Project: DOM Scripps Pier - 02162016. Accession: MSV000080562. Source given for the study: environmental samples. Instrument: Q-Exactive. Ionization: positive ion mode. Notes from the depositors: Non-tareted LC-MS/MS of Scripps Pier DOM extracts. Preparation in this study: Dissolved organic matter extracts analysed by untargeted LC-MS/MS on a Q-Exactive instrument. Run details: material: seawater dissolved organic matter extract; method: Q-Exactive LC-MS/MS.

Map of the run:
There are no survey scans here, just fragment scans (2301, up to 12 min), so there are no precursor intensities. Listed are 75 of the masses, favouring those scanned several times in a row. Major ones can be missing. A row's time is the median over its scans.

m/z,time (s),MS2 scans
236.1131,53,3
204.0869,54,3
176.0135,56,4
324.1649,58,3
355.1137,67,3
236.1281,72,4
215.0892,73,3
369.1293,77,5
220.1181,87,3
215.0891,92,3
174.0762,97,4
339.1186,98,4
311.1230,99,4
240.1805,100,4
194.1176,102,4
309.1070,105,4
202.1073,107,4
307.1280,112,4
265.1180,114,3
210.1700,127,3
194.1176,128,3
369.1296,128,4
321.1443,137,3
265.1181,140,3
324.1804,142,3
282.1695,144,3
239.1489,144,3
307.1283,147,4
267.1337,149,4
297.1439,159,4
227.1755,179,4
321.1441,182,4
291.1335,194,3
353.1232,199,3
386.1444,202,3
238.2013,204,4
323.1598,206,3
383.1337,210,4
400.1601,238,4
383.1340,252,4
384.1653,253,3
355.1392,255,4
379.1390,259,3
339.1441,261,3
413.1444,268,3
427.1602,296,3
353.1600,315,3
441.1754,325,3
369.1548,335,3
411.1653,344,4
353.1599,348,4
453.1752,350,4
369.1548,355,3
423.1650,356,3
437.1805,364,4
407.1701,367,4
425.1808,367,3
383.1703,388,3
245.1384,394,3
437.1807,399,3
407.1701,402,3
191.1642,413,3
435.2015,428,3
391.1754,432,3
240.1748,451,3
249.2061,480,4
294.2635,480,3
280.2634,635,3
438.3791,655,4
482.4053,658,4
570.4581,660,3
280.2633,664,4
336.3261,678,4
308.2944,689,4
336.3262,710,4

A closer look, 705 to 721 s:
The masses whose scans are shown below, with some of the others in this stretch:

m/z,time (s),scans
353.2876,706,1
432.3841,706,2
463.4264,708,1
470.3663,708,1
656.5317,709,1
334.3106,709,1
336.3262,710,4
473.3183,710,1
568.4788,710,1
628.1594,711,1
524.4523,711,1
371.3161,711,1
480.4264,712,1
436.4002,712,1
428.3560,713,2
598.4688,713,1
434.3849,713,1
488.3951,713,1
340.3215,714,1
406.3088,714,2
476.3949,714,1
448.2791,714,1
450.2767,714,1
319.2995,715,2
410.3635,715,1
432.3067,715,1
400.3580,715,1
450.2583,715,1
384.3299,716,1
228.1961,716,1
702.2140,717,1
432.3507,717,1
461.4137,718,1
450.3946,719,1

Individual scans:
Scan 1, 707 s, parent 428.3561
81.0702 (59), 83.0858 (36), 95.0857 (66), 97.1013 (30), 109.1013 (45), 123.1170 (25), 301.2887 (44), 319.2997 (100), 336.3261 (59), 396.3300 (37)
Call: Tentative formulas, best first: C25H50NO2S+, score 0.90. Top candidate: [M+H]+ of C25H49NO2S. Under C25H50NO2S+: fragments: 396.3300 C24H46NOS+, 336.3261 C22H42NO+, 319.2997 C22H39O+, 301.2887 C22H37+, 123.1170 C9H15+, 109.1013 C8H13+, 97.1013 C7H13+, 95.0857 C7H11+, 83.0858 C6H11+, 81.0702 C6H9+. Neutral losses: CH4O to 396.3300.

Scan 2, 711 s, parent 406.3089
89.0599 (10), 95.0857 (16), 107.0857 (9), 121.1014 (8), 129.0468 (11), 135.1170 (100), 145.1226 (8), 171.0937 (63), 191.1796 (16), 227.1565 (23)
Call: Tentative formulas, best first: C21H45NO4P+, score 0.38. By mass alone: 145.1226 C8H17O2+, 135.1170 C10H15+, 121.1014 C9H13+, 107.0857 C8H11+, 95.0857 C7H11+, 89.0599 C4H9O2+.

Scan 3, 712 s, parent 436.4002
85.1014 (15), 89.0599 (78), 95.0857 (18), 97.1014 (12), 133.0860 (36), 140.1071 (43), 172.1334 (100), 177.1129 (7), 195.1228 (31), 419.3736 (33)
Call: The ion is C24H54NO5+. Estimated probability 0.99.
Peaks:
  85.1014 C6H13+
  95.0857 C7H11+
  97.1014 C7H13+
  172.1334 C9H18NO2+
  195.1228 C8H19O5+
  419.3736 C24H51O5+ (NH3 lost)

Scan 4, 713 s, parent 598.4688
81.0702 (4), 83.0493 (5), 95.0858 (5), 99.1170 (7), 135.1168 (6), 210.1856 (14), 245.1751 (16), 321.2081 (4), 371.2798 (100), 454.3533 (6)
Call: Level 4: C34H60O7 | [M+NH4]+.
Peaks:
  81.0702 C6H9+
  83.0493 C5H7O+
  95.0858 C7H11+
  99.1170 C7H15+
  135.1168 C10H15+
  210.1856 C13H24NO+
  245.1751 C13H25O4+
  371.2798 C21H39O5+
  454.3533 C26H48NO5+

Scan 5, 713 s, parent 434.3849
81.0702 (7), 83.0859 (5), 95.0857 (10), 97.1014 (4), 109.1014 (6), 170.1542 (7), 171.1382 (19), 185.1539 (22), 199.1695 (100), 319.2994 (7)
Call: Tentative formulas, best first: C24H52NO5+, score 0.63. Top candidate: [M+NH4]+ of C24H48O5. Under C24H52NO5+: fragment formulas: 319.2994 C22H39O+, 199.1695 C12H23O2+, 185.1539 C11H21O2+, 171.1382 C10H19O2+, 170.1542 C10H20NO+, 109.1014 C8H13+, 95.0857 C7H11+, 83.0859 C6H11+, 81.0702 C6H9+.

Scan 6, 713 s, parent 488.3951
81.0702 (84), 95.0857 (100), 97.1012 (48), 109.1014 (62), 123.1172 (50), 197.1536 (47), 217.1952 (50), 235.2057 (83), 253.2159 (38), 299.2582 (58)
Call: The ion is C27H54NO6+. Estimated probability 0.98.
Peaks:
  81.0702 C6H9+
  95.0857 C7H11+
  97.1012 C7H13+
  109.1014 C8H13+
  123.1172 C9H15+
  197.1536 C12H21O2+
  217.1952 C16H25+
  235.2057 C16H27O+
  253.2159 C16H29O2+
  299.2582 C18H35O3+

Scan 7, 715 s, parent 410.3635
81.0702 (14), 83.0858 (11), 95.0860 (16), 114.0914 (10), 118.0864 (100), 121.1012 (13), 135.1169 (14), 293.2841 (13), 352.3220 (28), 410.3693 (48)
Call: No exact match. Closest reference: FA 16:1 amide of valine ([M+H]+ 354.3003), shifted by +56.0626 (+C4H8). That gives C25H47NO3 ([M+H]+). The scaffold is a hypothesis.
Peaks:
  81.0702 C6H9+
  83.0858 C6H11+
  95.0860 C7H11+
  118.0864 C5H12NO2+
  121.1012 C9H13+
  135.1169 C10H15+
  293.2841 C20H37O+

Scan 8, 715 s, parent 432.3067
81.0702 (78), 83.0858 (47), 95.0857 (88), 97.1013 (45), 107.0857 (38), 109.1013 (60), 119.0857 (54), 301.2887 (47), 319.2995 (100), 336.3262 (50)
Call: Tentative formulas, best first: C24H47ClNOS+, score 0.41; C21H42N3O6+, score 0.23. By mass alone: 119.0857 C9H11+, 109.1013 C8H13+, 107.0857 C8H11+, 97.1013 C7H13+, 95.0857 C7H11+, 83.0858 C6H11+, 81.0702 C6H9+.

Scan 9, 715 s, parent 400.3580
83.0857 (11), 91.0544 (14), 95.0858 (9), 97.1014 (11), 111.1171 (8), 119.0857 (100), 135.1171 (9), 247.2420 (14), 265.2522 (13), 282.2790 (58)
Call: Ion C27H46NO+, likely [M+H]+ of C27H45NO; structure open. Estimated probability 0.85.
Peaks:
  83.0857 C6H11+
  91.0544 C7H7+
  95.0858 C7H11+
  97.1014 C7H13+
  111.1171 C8H15+
  119.0857 C9H11+
  135.1171 C10H15+
  247.2420 C18H31+
  265.2522 C18H33O+
  282.2790 C18H36NO+

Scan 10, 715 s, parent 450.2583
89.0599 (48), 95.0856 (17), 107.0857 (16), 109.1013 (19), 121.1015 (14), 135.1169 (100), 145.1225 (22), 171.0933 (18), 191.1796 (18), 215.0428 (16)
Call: By mass alone: 145.1225 C8H17O2+, 135.1169 C10H15+, 121.1015 C9H13+, 109.1013 C8H13+, 107.0857 C8H11+, 95.0856 C7H11+, 89.0599 C4H9O2+. Often a marker: 89.0599 (polyethylene glycol unit); isomers are possible.

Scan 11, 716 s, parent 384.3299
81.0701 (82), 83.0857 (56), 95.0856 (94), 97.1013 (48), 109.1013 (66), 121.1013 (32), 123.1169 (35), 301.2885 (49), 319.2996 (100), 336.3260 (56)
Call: Ion C23H46NOS+, likely [M+H]+ of C23H45NOS; structure open. Estimated probability 0.85.
Peaks:
  81.0701 C6H9+
  83.0857 C6H11+
  95.0856 C7H11+
  97.1013 C7H13+
  109.1013 C8H13+
  121.1013 C9H13+
  123.1169 C9H15+
  301.2885 C22H37+
  319.2996 C22H39O+
  336.3260 C22H42NO+ (CH4S lost)

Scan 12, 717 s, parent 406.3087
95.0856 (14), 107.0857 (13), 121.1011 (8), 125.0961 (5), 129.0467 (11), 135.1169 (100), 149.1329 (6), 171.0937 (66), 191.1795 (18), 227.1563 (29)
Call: Tentative formulas, best first: C21H45NO4P+, score 0.42. By mass alone: 149.1329 C11H17+, 135.1169 C10H15+, 125.0961 C8H13O+, 121.1011 C9H13+, 107.0857 C8H11+, 95.0856 C7H11+.

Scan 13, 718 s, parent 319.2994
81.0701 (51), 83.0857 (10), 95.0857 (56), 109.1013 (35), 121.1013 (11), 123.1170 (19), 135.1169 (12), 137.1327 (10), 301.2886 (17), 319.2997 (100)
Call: The ion is C22H39O+. Estimated probability 1.00. Likely class: Fatty Acyls.
Peaks:
  81.0701 C6H9+
  83.0857 C6H11+
  95.0857 C7H11+
  109.1013 C8H13+
  121.1013 C9H13+
  123.1170 C9H15+
  135.1169 C10H15+
  137.1327 C10H17+
  301.2886 C22H37+ (H2O lost)
  319.2997 C22H39O+ (precursor)

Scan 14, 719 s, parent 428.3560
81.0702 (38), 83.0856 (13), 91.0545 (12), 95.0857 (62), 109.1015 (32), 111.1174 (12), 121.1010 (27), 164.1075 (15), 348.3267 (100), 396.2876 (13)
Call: Tentative formulas, best first: C25H50NO2S+, score 0.68. Top candidate: [M+H]+ of C25H49NO2S. Under C25H50NO2S+: peaks explained: 348.3267 C23H42NO+, 164.1075 C10H14NO+, 121.1010 C9H13+, 111.1174 C8H15+, 109.1015 C8H13+, 95.0857 C7H11+, 91.0545 C7H7+, 83.0856 C6H11+, 81.0702 C6H9+.

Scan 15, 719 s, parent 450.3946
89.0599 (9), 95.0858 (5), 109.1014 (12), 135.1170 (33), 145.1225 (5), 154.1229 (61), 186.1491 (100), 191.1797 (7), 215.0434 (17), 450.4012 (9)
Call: Ion C28H52NO3+, likely [M+H]+ of C28H51NO3; structure open. Estimated probability 0.95.
Possible structures for C28H51NO3 [M+H]+ (probability):
  CCCCCCCCC=CCCCCCCCC(=O)NCC1(CC(=O)OC)CCCCC1 (in silico), p=15%
  not listed, p=85%
Peaks:
  95.0858 C7H11+
  109.1014 C8H13+
  135.1170 C10H15+
  145.1225 C8H17O2+
  154.1229 C9H16NO+
  186.1491 C10H20NO2+
  191.1797 C14H23+

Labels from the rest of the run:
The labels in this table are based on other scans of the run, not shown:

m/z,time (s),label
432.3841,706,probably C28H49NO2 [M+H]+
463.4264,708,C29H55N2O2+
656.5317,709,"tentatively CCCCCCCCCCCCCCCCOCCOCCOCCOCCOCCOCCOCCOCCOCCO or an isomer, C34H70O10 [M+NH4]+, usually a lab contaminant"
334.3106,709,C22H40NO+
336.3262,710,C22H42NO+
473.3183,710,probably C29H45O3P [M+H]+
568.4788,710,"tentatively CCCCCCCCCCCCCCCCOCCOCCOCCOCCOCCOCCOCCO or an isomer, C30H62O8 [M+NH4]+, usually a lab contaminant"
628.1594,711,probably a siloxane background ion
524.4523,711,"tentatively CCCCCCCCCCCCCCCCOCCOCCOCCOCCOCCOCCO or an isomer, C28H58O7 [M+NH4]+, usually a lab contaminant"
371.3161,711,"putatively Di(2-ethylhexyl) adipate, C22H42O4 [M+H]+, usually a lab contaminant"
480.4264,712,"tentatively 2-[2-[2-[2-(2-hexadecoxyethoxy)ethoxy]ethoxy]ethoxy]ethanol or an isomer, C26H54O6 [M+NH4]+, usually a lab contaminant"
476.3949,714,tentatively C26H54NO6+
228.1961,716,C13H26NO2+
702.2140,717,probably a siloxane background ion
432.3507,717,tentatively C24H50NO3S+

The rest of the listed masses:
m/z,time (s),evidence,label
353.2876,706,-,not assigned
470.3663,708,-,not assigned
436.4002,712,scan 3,C24H54NO5+
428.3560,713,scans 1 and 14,not assigned
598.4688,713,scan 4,probably C34H60O7 [M+NH4]+
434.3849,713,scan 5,not assigned
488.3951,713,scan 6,C27H54NO6+
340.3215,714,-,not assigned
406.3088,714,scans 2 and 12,not assigned
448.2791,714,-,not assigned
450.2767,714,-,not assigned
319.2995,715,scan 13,C22H39O+
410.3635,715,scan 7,probably C25H47NO3 [M+H]+
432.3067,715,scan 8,not assigned
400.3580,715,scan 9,probably C27H45NO [M+H]+
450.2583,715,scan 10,not assigned
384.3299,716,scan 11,probably C23H45NOS [M+H]+
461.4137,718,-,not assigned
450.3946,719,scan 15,probably C28H51NO3 [M+H]+